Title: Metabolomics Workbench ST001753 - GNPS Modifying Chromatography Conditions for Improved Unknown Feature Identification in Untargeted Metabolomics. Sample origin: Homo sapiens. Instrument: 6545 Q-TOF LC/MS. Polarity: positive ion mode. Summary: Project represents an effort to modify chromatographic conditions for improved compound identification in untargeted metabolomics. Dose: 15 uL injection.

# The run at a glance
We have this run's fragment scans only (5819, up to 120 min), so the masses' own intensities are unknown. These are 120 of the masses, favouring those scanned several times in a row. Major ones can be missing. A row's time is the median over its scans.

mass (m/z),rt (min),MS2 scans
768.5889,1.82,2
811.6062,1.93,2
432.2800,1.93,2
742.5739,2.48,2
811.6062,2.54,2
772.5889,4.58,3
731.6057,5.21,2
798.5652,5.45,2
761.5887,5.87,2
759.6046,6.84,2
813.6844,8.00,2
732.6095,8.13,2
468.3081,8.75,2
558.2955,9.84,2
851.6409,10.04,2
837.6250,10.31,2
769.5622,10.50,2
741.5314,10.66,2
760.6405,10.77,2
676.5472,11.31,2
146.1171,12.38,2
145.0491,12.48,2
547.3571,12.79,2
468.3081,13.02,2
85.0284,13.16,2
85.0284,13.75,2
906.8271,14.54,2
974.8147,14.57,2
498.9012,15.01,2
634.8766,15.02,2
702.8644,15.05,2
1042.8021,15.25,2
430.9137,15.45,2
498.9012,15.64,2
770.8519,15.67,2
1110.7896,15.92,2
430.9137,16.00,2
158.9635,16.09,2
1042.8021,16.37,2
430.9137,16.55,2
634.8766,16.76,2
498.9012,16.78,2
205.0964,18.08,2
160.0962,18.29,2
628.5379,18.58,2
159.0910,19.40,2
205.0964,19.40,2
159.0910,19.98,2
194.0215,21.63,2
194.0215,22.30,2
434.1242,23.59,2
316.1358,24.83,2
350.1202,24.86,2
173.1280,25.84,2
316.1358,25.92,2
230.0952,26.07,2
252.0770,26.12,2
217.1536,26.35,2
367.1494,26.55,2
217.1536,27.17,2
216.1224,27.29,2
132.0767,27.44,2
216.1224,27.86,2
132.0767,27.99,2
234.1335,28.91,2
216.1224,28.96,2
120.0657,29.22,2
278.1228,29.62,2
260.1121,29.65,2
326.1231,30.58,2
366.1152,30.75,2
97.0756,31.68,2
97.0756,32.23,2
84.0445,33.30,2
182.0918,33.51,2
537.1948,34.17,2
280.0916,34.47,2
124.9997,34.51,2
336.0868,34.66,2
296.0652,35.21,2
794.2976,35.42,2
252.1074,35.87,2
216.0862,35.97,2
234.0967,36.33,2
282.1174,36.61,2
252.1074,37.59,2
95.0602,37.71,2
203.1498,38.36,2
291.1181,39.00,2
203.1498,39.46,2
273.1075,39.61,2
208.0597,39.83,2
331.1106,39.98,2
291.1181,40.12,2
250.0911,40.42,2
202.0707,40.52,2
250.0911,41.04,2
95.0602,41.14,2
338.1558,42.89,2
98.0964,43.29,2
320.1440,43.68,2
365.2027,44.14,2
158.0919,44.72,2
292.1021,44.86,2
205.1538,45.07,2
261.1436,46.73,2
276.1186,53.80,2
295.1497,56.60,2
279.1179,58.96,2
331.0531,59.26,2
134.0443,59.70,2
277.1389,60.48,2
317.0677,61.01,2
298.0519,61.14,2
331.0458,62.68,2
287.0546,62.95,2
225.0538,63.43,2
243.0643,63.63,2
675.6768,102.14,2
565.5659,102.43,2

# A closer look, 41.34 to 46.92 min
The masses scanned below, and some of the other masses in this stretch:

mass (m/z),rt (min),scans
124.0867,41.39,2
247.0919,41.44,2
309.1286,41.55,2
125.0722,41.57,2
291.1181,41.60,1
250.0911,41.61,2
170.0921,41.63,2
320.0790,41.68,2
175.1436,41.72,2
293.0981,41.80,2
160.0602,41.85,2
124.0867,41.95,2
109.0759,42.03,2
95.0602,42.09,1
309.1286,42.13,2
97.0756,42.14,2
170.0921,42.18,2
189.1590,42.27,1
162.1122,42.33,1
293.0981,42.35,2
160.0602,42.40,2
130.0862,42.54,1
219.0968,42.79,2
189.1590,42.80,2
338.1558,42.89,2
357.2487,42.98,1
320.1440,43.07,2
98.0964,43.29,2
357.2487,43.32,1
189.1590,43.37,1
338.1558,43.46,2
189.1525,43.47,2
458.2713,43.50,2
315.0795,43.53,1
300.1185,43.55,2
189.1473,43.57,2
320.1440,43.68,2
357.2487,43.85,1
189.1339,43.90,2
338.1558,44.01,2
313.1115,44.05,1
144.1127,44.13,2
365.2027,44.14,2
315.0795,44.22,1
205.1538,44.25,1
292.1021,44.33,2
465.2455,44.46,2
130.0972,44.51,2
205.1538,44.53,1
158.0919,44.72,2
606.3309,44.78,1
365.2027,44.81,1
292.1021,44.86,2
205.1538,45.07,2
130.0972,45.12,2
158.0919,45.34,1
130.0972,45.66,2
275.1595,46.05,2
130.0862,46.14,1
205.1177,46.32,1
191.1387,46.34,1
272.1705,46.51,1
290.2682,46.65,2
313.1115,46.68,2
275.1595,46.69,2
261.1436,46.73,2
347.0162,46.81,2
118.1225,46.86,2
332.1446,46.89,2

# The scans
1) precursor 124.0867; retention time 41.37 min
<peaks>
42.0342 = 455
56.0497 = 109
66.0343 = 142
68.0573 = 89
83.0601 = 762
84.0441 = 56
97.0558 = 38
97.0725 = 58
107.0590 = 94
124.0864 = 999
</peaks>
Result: Composition C6H10N3+; not identified further.
Peak assignments: m/z 42.0342 C2H4N+; m/z 56.0497 C3H6N+; m/z 66.0343 C4H4N+; m/z 83.0601 C4H7N2+; m/z 124.0864 precursor

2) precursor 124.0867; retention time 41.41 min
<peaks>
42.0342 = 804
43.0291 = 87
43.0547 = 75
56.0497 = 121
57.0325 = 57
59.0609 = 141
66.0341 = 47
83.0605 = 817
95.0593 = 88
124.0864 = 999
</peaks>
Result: Composition C6H10N3+; not identified further.
Peak assignments: m/z 42.0342 C2H4N+; m/z 43.0547 C3H7+; m/z 56.0497 C3H6N+; m/z 59.0609 C2H7N2+; m/z 66.0341 C4H4N+; m/z 83.0605 C4H7N2+; m/z 95.0593 C5H7N2+; m/z 124.0864 precursor

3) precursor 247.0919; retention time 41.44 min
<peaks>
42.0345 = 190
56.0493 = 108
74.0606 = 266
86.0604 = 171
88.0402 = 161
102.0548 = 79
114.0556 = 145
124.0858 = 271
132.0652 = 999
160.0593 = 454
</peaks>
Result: C9H15N2O6+; most likely C9H14N2O6 as [M+H]+. No structure assigned. Likely class: Carboxylic acids and derivatives.
Ranked candidates: O=C(O)CN(CO)CCN(CC(=O)O)CC(=O)O as [M+H-H2O]+ (0.17); O=C(O)CN(CCN1COC(=O)C1)CC(=O)O as [M+H]+ (in silico) (0.11); C=[N+](CCN(CC(=O)O)CC(=O)O)CC(=O)O as [M]+ (0.04); other (0.68)
Peak assignments: m/z 42.0345 C2H4N+; m/z 56.0493 C3H6N+; m/z 74.0606 C3H8NO+; m/z 86.0604 C4H8NO+; m/z 88.0402 C3H6NO2+; m/z 102.0548 C4H8NO2+; m/z 114.0556 C5H8NO2+; m/z 132.0652 C5H10NO3+; m/z 160.0593 C6H10NO4+

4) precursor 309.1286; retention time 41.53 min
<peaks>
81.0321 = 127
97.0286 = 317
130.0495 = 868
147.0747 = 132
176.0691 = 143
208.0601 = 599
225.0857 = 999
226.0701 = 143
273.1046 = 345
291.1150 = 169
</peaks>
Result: C11H21N2O8+; most likely C11H20N2O8 as [M+H]+. No structure assigned. Likely class: Carboxylic acids and derivatives.
Ranked candidates for C11H20N2O8 [M+H]+: NC(=O)CCC(NCC(=O)C(O)C(O)C(O)CO)C(=O)O (0.45); NC(=O)CCC(NC(C=O)C(O)C(O)C(O)CO)C(=O)O (in silico) (0.03); other (0.52)
Peak assignments: m/z 97.0286 C5H5O2+; m/z 130.0495 C5H8NO3+; m/z 208.0601 C10H10NO4+; m/z 225.0857 C10H13N2O4+; m/z 226.0701 C10H12NO5+

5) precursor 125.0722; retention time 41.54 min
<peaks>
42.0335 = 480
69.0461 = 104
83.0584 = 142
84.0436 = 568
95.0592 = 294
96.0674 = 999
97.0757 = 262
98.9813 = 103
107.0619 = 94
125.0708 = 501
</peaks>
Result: Composition C6H9N2O+; not identified further.
Peak assignments: m/z 42.0335 C2H4N+; m/z 84.0436 C4H6NO+; m/z 95.0592 C5H7N2+; m/z 97.0757 C5H9N2+; m/z 125.0708 precursor

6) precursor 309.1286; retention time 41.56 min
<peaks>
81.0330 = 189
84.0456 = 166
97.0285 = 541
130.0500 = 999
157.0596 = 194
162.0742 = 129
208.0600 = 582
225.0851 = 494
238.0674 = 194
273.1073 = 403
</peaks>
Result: C11H21N2O8+; most likely C11H20N2O8 as [M+H]+. No structure assigned. Likely class: Carboxylic acids and derivatives.
Ranked candidates for C11H20N2O8 [M+H]+: NC(=O)CCC(NCC(=O)C(O)C(O)C(O)CO)C(=O)O (0.45); NC(=O)CCC(NC(C=O)C(O)C(O)C(O)CO)C(=O)O (in silico) (0.03); other (0.52)
Peak assignments: m/z 81.0330 C5H5O+; m/z 97.0285 C5H5O2+; m/z 130.0500 C5H8NO3+; m/z 157.0596 C6H9N2O3+; m/z 208.0600 C10H10NO4+; m/z 273.1073 C11H17N2O6+

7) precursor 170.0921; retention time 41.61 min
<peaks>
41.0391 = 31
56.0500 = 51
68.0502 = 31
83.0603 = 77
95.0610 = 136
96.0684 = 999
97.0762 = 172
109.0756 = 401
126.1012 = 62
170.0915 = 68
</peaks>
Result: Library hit: 3-methylhistidine; C7H11N3O2; [M+H]+; Cn1cncc1CC(N)C(=O)O. Alternative with the same formula: 1-Methyl-L-histidine (Cn1cnc(CC(N)C(=O)O)c1). (Organic acids and derivatives > Carboxylic acids and derivatives).
Peak assignments: m/z 68.0502 C4H6N+; m/z 83.0603 C4H7N2+; m/z 95.0610 C5H7N2+; m/z 97.0762 C5H9N2+; m/z 109.0756 C6H9N2+; m/z 170.0915 precursor

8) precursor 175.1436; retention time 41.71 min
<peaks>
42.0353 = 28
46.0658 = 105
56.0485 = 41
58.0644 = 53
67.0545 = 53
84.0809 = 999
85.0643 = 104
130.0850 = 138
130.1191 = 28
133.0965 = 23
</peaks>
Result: Neutral formula C8H18N2O2 ([M+H]+); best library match N6,N6-Dimethyllysine, SMILES CN(C)CCCCC(N)C(=O)O. Stereochemistry is not determined. Class: Organic acids and derivatives / Carboxylic acids and derivatives.
Peak assignments: m/z 46.0658 C2H8N+; m/z 56.0485 C3H6N+; m/z 67.0545 C5H7+; m/z 84.0809 C5H10N+; m/z 85.0643 C5H9O+; m/z 130.0850 C6H12NO2+

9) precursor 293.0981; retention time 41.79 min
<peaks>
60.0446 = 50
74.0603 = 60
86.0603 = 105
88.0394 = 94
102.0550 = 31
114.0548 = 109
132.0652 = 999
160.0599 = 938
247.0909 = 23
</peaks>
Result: Putatively EDTA (C10H16N2O8, [M+H]+): O=C(O)CN(CCN(CC(=O)O)CC(=O)O)CC(=O)O A positional isomer or stereoisomer could give the same spectrum. Belongs to Carboxylic acids and derivatives.
Peak assignments: m/z 60.0446 C2H6NO+; m/z 74.0603 C3H8NO+; m/z 86.0603 C4H8NO+; m/z 88.0394 C3H6NO2+; m/z 102.0550 C4H8NO2+; m/z 114.0548 C5H8NO2+; m/z 132.0652 C5H10NO3+; m/z 160.0599 C6H10NO4+; m/z 247.0909 C9H15N2O6+

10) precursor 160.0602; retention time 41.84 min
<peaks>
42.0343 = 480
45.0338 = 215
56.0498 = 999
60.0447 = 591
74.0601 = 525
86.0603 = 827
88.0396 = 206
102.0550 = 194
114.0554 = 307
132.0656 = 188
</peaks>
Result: Composition C6H10NO4+; not identified further. Likely class: Carboxylic acids and derivatives.
Peak assignments: m/z 42.0343 C2H4N+; m/z 45.0338 C2H5O+; m/z 56.0498 C3H6N+; m/z 60.0447 C2H6NO+; m/z 74.0601 C3H8NO+; m/z 86.0603 C4H8NO+; m/z 88.0396 C3H6NO2+; m/z 102.0550 C4H8NO2+; m/z 114.0554 C5H8NO2+; m/z 132.0656 C5H10NO3+

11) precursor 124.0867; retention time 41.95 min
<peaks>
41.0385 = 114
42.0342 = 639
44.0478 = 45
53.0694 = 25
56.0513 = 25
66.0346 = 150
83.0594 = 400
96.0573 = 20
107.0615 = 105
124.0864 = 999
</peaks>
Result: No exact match. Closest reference: 2,3,5-Trimethylpyrazine, Cc1cnc(C)c(C)n1 ([M+H]+ 123.0917), shifted by +0.9952 (+N -CH). 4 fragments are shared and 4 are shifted. Ion C6H10N3+, neutral C6H9N3. The formula is firmer than the structure.
Peak assignments: m/z 41.0385 C3H5+; m/z 42.0342 C2H4N+; m/z 66.0346 C4H4N+; m/z 83.0594 C4H7N2+; m/z 124.0864 precursor

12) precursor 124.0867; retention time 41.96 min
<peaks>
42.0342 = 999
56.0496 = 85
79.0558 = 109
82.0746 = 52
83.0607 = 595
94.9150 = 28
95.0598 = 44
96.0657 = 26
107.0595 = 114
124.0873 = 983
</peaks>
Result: Composition C6H10N3+; not identified further.
Peak assignments: m/z 42.0342 C2H4N+; m/z 56.0496 C3H6N+; m/z 83.0607 C4H7N2+; m/z 95.0598 C5H7N2+; m/z 107.0595 C6H7N2+; m/z 124.0873 precursor

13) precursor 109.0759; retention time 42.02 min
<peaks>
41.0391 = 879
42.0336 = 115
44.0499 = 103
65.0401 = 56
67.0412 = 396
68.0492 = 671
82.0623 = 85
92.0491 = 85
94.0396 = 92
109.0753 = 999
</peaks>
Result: Composition C6H9N2+; not identified further.
Peak assignments: m/z 41.0391 C3H5+; m/z 42.0336 C2H4N+; m/z 44.0499 C2H6N+; m/z 68.0492 C4H6N+; m/z 92.0491 C6H6N+; m/z 109.0753 precursor

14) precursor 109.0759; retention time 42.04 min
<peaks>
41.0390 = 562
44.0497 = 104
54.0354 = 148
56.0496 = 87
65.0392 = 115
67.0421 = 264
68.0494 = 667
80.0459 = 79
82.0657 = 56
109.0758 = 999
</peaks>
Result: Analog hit: 3-Pyridinamine | Nc1cccnc1 | [M+H]+ | delta +14.0157 | +CH2. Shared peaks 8, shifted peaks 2. So [M+H]+ of C6H8N2. Suggests one more CH2 (methylated form or homolog). The link is tentative.
Peak assignments: m/z 41.0390 C3H5+; m/z 56.0496 C3H6N+; m/z 65.0392 C5H5+; m/z 68.0494 C4H6N+; m/z 82.0657 C5H8N+; m/z 109.0758 precursor

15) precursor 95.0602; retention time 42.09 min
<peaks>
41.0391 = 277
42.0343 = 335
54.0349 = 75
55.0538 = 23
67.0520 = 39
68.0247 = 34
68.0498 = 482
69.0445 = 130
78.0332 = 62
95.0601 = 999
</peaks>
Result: Composition C5H7N2+; not identified further.
Peak assignments: m/z 41.0391 C3H5+; m/z 42.0343 C2H4N+; m/z 54.0349 C3H4N+; m/z 55.0538 C4H7+; m/z 68.0498 C4H6N+; m/z 69.0445 C3H5N2+; m/z 78.0332 C5H4N+; m/z 95.0601 precursor

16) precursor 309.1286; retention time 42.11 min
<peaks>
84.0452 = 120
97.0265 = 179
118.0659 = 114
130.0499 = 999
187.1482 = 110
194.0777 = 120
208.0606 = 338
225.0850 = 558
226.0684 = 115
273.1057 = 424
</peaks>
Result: C11H21N2O8+; most likely C11H20N2O8 as [M+H]+. No structure assigned. Likely class: Carboxylic acids and derivatives.
Ranked candidates for C11H20N2O8 [M+H]+: NC(=O)CCC(NCC(=O)C(O)C(O)C(O)CO)C(=O)O (0.45); NC(=O)CCC(NC(C=O)C(O)C(O)C(O)CO)C(=O)O (in silico) (0.03); other (0.52)
Peak assignments: m/z 84.0452 C4H6NO+; m/z 118.0659 C8H8N+; m/z 130.0499 C5H8NO3+; m/z 208.0606 C10H10NO4+

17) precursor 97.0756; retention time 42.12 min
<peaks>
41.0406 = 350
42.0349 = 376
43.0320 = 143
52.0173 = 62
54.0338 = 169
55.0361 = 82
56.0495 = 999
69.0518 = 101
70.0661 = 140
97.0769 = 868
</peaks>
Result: Composition C5H9N2+; not identified further. Likely class: Azoles.
Peak assignments: m/z 42.0349 C2H4N+; m/z 52.0173 C3H2N+; m/z 54.0338 C3H4N+; m/z 56.0495 C3H6N+; m/z 70.0661 C4H8N+; m/z 97.0769 precursor

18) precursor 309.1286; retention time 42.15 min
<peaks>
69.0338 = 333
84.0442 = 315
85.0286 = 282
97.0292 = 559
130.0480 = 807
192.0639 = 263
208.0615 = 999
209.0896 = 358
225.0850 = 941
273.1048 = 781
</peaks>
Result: C11H21N2O8+; most likely C11H20N2O8 as [M+H]+. No structure assigned. Likely class: Carboxylic acids and derivatives.
Ranked candidates for C11H20N2O8 [M+H]+: NC(=O)CCC(NCC(=O)C(O)C(O)C(O)CO)C(=O)O (0.45); NC(=O)CCC(NC(C=O)C(O)C(O)C(O)CO)C(=O)O (in silico) (0.03); other (0.52)
Peak assignments: m/z 69.0338 C4H5O+; m/z 84.0442 C4H6NO+; m/z 85.0286 C4H5O2+; m/z 97.0292 C5H5O2+; m/z 208.0615 C10H10NO4+

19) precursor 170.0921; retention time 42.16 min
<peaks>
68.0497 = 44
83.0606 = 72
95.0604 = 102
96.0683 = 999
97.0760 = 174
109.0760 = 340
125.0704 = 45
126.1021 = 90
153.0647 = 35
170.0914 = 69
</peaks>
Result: 3-methylhistidine, C7H11N3O2, [M+H]+, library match (level 2). SMILES Cn1cncc1CC(N)C(=O)O No standard was run, so an isomer is possible. Class: Carboxylic acids and derivatives.
Peak assignments: m/z 68.0497 C4H6N+; m/z 83.0606 C4H7N2+; m/z 95.0604 C5H7N2+; m/z 97.0760 C5H9N2+; m/z 109.0760 C6H9N2+; m/z 125.0704 C6H9N2O+; m/z 126.1021 C6H12N3+; m/z 153.0647 C7H9N2O2+; m/z 170.0914 precursor

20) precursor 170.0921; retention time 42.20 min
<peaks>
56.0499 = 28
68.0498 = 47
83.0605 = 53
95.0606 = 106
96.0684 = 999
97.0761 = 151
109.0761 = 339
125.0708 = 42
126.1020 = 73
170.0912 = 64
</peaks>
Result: Level 2: 3-methylhistidine | C7H11N3O2 | [M+H]+ | Cn1cncc1CC(N)C(=O)O. Compound class: Organic acids and derivatives > Carboxylic acids and derivatives.
Peak assignments: m/z 68.0498 C4H6N+; m/z 83.0605 C4H7N2+; m/z 95.0606 C5H7N2+; m/z 97.0761 C5H9N2+; m/z 109.0761 C6H9N2+; m/z 125.0708 C6H9N2O+; m/z 126.1020 C6H12N3+; m/z 170.0912 precursor

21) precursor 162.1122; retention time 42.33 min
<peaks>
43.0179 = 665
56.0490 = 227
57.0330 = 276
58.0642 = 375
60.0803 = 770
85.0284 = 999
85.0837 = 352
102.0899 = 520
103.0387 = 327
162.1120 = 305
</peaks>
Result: Composition C7H16NO3+; not identified further. Likely class: Organonitrogen compounds. This scan alone may not settle the call.
Peak assignments: m/z 43.0179 C2H3O+; m/z 56.0490 C3H6N+; m/z 57.0330 C3H5O+; m/z 58.0642 C3H8N+; m/z 60.0803 C3H10N+; m/z 85.0284 C4H5O2+; m/z 103.0387 C4H7O3+; m/z 162.1120 precursor

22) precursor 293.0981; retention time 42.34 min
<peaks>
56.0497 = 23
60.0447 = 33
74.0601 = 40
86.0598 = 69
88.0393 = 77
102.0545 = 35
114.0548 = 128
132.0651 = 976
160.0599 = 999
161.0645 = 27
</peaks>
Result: EDTA, C10H16N2O8, [M+H]+, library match (level 2). SMILES O=C(O)CN(CCN(CC(=O)O)CC(=O)O)CC(=O)O No standard was run, so an isomer is possible. Class: Carboxylic acids and derivatives.
Peak assignments: m/z 56.0497 C3H6N+; m/z 60.0447 C2H6NO+; m/z 74.0601 C3H8NO+; m/z 86.0598 C4H8NO+; m/z 88.0393 C3H6NO2+; m/z 102.0545 C4H8NO2+; m/z 114.0548 C5H8NO2+; m/z 132.0651 C5H10NO3+; m/z 160.0599 C6H10NO4+

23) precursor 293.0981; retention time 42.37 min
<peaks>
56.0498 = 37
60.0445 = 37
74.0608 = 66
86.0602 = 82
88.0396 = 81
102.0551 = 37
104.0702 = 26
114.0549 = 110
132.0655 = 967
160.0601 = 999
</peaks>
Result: EDTA, C10H16N2O8, [M+H]+, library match (level 2). SMILES O=C(O)CN(CCN(CC(=O)O)CC(=O)O)CC(=O)O. Compound class: Organic acids and derivatives / Carboxylic acids and derivatives.
Peak assignments: m/z 56.0498 C3H6N+; m/z 60.0445 C2H6NO+; m/z 74.0608 C3H8NO+; m/z 86.0602 C4H8NO+; m/z 88.0396 C3H6NO2+; m/z 102.0551 C4H8NO2+; m/z 104.0702 C4H10NO2+; m/z 114.0549 C5H8NO2+; m/z 132.0655 C5H10NO3+; m/z 160.0601 C6H10NO4+

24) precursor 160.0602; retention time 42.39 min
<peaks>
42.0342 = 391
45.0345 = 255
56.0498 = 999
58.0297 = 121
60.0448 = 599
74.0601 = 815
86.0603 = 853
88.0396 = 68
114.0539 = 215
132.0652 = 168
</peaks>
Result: Composition C6H10NO4+; not identified further. Likely class: Carboxylic acids and derivatives.
Peak assignments: m/z 42.0342 C2H4N+; m/z 45.0345 C2H5O+; m/z 56.0498 C3H6N+; m/z 58.0297 C2H4NO+; m/z 60.0448 C2H6NO+; m/z 74.0601 C3H8NO+; m/z 86.0603 C4H8NO+; m/z 88.0396 C3H6NO2+; m/z 114.0539 C5H8NO2+; m/z 132.0652 C5H10NO3+

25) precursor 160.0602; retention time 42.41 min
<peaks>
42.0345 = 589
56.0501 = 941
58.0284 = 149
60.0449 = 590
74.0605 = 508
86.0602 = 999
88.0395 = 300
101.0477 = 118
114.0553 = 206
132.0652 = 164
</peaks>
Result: Composition C6H10NO4+; not identified further. Likely class: Carboxylic acids and derivatives.
Peak assignments: m/z 42.0345 C2H4N+; m/z 56.0501 C3H6N+; m/z 58.0284 C2H4NO+; m/z 60.0449 C2H6NO+; m/z 74.0605 C3H8NO+; m/z 86.0602 C4H8NO+; m/z 88.0395 C3H6NO2+; m/z 114.0553 C5H8NO2+; m/z 132.0652 C5H10NO3+

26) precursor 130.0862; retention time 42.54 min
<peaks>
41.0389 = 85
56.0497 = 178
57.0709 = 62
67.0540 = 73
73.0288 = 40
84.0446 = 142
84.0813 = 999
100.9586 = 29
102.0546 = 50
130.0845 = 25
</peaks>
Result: Level 2: Pipecolic acid | C6H11NO2 | [M+H]+ | O=C(O)C1CCCCN1 Ambiguous: cycloleucine (NC1(C(=O)O)CCCC1) fits too. Belongs to Organic acids and derivatives / Carboxylic acids and derivatives.
Peak assignments: m/z 56.0497 C3H6N+; m/z 57.0709 C4H9+; m/z 84.0446 C4H6NO+; m/z 84.0813 C5H10N+

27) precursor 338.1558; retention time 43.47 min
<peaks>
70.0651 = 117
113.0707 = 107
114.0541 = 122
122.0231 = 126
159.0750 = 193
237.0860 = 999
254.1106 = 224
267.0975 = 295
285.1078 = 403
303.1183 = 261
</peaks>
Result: C12H24N3O8+; most likely C12H23N3O8 as [M+H]+. No structure assigned.
Ranked candidates for C12H23N3O8 [M+H]+: NC(=O)NCCCC(NCC(=O)C(O)C(O)C(O)CO)C(=O)O (in silico) (0.12); NC(=O)NCCCC(NCC1(O)OC(CO)C(O)C1O)C(=O)O (in silico) (0.03); other (0.85)
Peak assignments: m/z 70.0651 C4H8N+; m/z 113.0707 C5H9N2O+; m/z 114.0541 C5H8NO2+; m/z 122.0231 C6H4NO2+; m/z 237.0860 C11H13N2O4+; m/z 267.0975 C12H15N2O5+; m/z 285.1078 C12H17N2O6+; m/z 303.1183 C12H19N2O7+

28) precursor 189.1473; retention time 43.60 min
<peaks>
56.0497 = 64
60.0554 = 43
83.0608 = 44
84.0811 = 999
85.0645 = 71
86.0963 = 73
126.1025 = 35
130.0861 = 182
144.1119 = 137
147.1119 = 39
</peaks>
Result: Small ions: 144.1119 C6H14N3O+. No confident formula. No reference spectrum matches.

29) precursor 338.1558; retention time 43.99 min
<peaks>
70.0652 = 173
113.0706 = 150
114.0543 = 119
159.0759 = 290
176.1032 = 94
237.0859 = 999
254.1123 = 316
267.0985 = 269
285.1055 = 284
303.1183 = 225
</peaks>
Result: C12H24N3O8+; most likely C12H23N3O8 as [M+H]+. No structure assigned.
Ranked candidates for C12H23N3O8 [M+H]+: NC(=O)NCCCC(NCC(=O)C(O)C(O)C(O)CO)C(=O)O (in silico) (0.12); NC(=O)NCCCC(NCC1(O)OC(CO)C(O)C1O)C(=O)O (in silico) (0.03); other (0.85)
Peak assignments: m/z 70.0652 C4H8N+; m/z 113.0706 C5H9N2O+; m/z 114.0543 C5H8NO2+; m/z 159.0759 C6H11N2O3+; m/z 176.1032 C6H14N3O3+; m/z 237.0859 C11H13N2O4+; m/z 254.1123 C11H16N3O4+; m/z 267.0985 C12H15N2O5+; m/z 303.1183 C12H19N2O7+

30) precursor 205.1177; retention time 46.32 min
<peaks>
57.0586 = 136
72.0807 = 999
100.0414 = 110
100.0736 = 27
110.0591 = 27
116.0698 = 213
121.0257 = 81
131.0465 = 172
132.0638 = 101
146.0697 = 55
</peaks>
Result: C8H17N2O4+; most likely C8H16N2O4 as [M+H]+. No structure assigned. Likely class: Carboxylic acids and derivatives. This scan alone may not settle the call.
Peak assignments: m/z 72.0807 C4H10N+; m/z 116.0698 C5H10NO2+

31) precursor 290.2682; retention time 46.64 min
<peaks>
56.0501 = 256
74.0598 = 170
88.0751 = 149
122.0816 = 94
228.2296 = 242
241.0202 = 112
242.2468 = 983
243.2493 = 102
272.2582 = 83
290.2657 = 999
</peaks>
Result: Formula candidates: C16H36NO3+ 0.74. Assuming C16H36NO3+: assigned ions: 272.2582 C16H34NO2+, 242.2468 C15H32NO+, 122.0816 C4H12NO3+, 88.0751 C4H10NO+, 74.0598 C3H8NO+, 56.0501 C3H6N+. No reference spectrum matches.

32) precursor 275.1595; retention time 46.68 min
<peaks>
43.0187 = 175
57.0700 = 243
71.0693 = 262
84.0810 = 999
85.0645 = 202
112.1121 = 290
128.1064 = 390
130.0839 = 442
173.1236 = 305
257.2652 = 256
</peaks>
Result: C12H23N2O5+; most likely C12H22N2O5 as [M+H]+. No structure assigned. Likely class: Carboxylic acids and derivatives. This scan alone may not settle the call.
Peak assignments: m/z 43.0187 C2H3O+; m/z 57.0700 C4H9+; m/z 84.0810 C5H10N+; m/z 85.0645 C5H9O+; m/z 112.1121 C7H14N+; m/z 128.1064 C7H14NO+

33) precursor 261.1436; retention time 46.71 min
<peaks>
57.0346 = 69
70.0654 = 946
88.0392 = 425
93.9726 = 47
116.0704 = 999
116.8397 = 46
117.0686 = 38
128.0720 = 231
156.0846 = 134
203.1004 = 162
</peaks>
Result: Small ions: 116.0704 C5H10NO2+, 88.0392 C3H6NO2+, 70.0654 C4H8N+, 57.0346 C3H5O+. Commonly read as 70.0654 (proline immonium), though other structures fit. Formula candidates: C11H21N2O5+ 0.32. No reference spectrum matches.

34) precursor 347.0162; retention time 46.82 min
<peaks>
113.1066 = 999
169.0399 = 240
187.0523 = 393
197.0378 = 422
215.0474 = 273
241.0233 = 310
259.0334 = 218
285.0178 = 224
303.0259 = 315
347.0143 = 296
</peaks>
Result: Mass differences fit CO2 to 303.0259. Small ions: 113.1066 C6H13N2+. No confident formula. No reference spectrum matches.

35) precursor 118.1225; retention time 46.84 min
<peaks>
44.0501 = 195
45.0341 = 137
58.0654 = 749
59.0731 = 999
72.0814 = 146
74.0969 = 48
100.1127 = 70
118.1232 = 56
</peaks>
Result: Likely N,N-Diethylethanolamine, CCN(CC)CCO (C6H15NO, [M+H]+). Likely class: Organonitrogen compounds.
Ranked candidates for C6H15NO [M+H]+: N,N-Diethylethanolamine, CCN(CC)CCO (0.80); other (0.20)
Peak assignments: m/z 44.0501 C2H6N+; m/z 45.0341 C2H5O+; m/z 58.0654 C3H8N+; m/z 72.0814 C4H10N+; m/z 74.0969 C4H12N+; m/z 100.1127 C6H14N+; m/z 118.1232 precursor

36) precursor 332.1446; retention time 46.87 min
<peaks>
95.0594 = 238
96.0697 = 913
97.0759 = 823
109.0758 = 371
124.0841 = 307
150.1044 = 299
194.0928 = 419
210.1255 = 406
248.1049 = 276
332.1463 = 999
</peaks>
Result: C13H22N3O7+; most likely C13H21N3O7 as [M+H]+. No structure assigned.
Ranked candidates for C13H21N3O7 [M+H]+: Cn1cncc1CC(NCC(=O)C(O)C(O)C(O)CO)C(=O)O (in silico) (0.04); Cn1cncc1CC(NCC1(O)OC(CO)C(O)C1O)C(=O)O (in silico) (0.03); Cn1cncc1CC(NC(C=O)C(O)C(O)C(O)CO)C(=O)O (in silico) (0.03); other (0.90)
Peak assignments: m/z 95.0594 C5H7N2+; m/z 97.0759 C5H9N2+; m/z 109.0758 C6H9N2+; m/z 150.1044 C10H14O+•; m/z 194.0928 C9H12N3O2+; m/z 210.1255 C12H18O3+•; m/z 332.1463 precursor

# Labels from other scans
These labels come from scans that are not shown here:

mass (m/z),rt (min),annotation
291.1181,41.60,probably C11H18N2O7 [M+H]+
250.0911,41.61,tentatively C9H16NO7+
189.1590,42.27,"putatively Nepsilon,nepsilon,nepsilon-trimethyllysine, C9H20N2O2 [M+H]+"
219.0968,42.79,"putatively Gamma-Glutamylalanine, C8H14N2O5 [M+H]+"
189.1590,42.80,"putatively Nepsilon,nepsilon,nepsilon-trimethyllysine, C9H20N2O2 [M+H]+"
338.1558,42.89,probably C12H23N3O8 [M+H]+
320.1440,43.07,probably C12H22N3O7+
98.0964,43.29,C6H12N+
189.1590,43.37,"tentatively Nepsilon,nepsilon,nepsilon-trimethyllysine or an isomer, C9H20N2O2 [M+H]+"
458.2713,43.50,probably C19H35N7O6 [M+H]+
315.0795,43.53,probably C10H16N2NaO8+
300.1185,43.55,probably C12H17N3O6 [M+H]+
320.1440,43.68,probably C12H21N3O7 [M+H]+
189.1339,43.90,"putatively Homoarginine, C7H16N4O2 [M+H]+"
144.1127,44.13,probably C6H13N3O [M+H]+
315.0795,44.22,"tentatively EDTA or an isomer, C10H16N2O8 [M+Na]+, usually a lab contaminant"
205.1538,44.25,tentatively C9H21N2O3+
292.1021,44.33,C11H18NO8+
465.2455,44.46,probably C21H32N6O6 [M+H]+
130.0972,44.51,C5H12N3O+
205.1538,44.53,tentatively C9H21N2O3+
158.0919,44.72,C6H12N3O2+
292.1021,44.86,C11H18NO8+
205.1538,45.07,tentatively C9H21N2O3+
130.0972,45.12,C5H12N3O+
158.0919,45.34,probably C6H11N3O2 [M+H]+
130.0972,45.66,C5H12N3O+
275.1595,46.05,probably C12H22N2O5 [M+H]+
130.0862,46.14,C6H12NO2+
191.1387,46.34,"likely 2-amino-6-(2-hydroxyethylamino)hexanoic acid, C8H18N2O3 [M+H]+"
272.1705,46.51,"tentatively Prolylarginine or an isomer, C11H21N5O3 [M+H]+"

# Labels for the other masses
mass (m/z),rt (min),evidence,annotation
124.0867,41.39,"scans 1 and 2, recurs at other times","C6H10N3+ (perhaps background, or a peak's tail)"
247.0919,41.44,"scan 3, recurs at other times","probably C9H14N2O6 [M+H]+ (perhaps background, or a peak's tail)"
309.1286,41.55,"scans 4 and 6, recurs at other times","probably C11H20N2O8 [M+H]+ (perhaps background, or a peak's tail)"
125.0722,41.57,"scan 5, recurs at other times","C6H9N2O+ (perhaps background, or a peak's tail)"
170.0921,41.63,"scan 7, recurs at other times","putatively 3-methylhistidine or an isomer, C7H11N3O2 [M+H]+ (perhaps background, or a peak's tail)"
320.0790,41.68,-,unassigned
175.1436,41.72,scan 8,"putatively N6,N6-Dimethyllysine, C8H18N2O2 [M+H]+"
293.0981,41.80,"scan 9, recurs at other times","putatively EDTA, C10H16N2O8 [M+H]+, usually a lab contaminant (perhaps background, or a peak's tail)"
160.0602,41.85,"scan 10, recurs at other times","C6H10NO4+ (perhaps background, or a peak's tail)"
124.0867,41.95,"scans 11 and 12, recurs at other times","probably C6H9N3 [M+H]+ (perhaps background, or a peak's tail)"
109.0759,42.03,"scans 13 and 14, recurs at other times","probably C6H8N2 [M+H]+ (perhaps background, or a peak's tail)"
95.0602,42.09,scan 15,C5H7N2+
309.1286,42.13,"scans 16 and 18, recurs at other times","probably C11H20N2O8 [M+H]+ (perhaps background, or a peak's tail)"
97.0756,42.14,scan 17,C5H9N2+
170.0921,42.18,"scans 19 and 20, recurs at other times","putatively 3-methylhistidine, C7H11N3O2 [M+H]+ (perhaps background, or a peak's tail)"
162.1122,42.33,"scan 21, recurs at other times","probably C7H16NO3+ (perhaps background, or a peak's tail)"
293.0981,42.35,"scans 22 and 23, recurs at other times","putatively EDTA, C10H16N2O8 [M+H]+, usually a lab contaminant (perhaps background, or a peak's tail)"
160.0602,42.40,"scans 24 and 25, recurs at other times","C6H10NO4+ (perhaps background, or a peak's tail)"
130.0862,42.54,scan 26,"putatively Pipecolic acid or an isomer, C6H11NO2 [M+H]+"
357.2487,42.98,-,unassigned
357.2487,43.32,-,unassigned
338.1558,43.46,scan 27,probably C12H23N3O8 [M+H]+
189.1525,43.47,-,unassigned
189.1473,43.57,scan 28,unassigned
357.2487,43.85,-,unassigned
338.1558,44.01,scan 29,probably C12H23N3O8 [M+H]+
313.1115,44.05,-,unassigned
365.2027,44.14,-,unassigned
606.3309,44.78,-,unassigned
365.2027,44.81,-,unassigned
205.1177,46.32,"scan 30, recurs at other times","probably C8H16N2O4 [M+H]+ (perhaps background, or a peak's tail)"
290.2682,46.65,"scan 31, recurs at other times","unassigned (perhaps background, or a peak's tail)"
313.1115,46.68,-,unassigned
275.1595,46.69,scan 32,probably C12H22N2O5 [M+H]+
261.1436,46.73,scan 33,unassigned
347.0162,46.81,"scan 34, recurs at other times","unassigned (perhaps background, or a peak's tail)"
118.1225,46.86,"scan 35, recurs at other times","likely N,N-Diethylethanolamine, C6H15NO [M+H]+, usually a lab contaminant (perhaps background, or a peak's tail)"
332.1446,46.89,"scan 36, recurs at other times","probably C13H21N3O7 [M+H]+ (perhaps background, or a peak's tail)"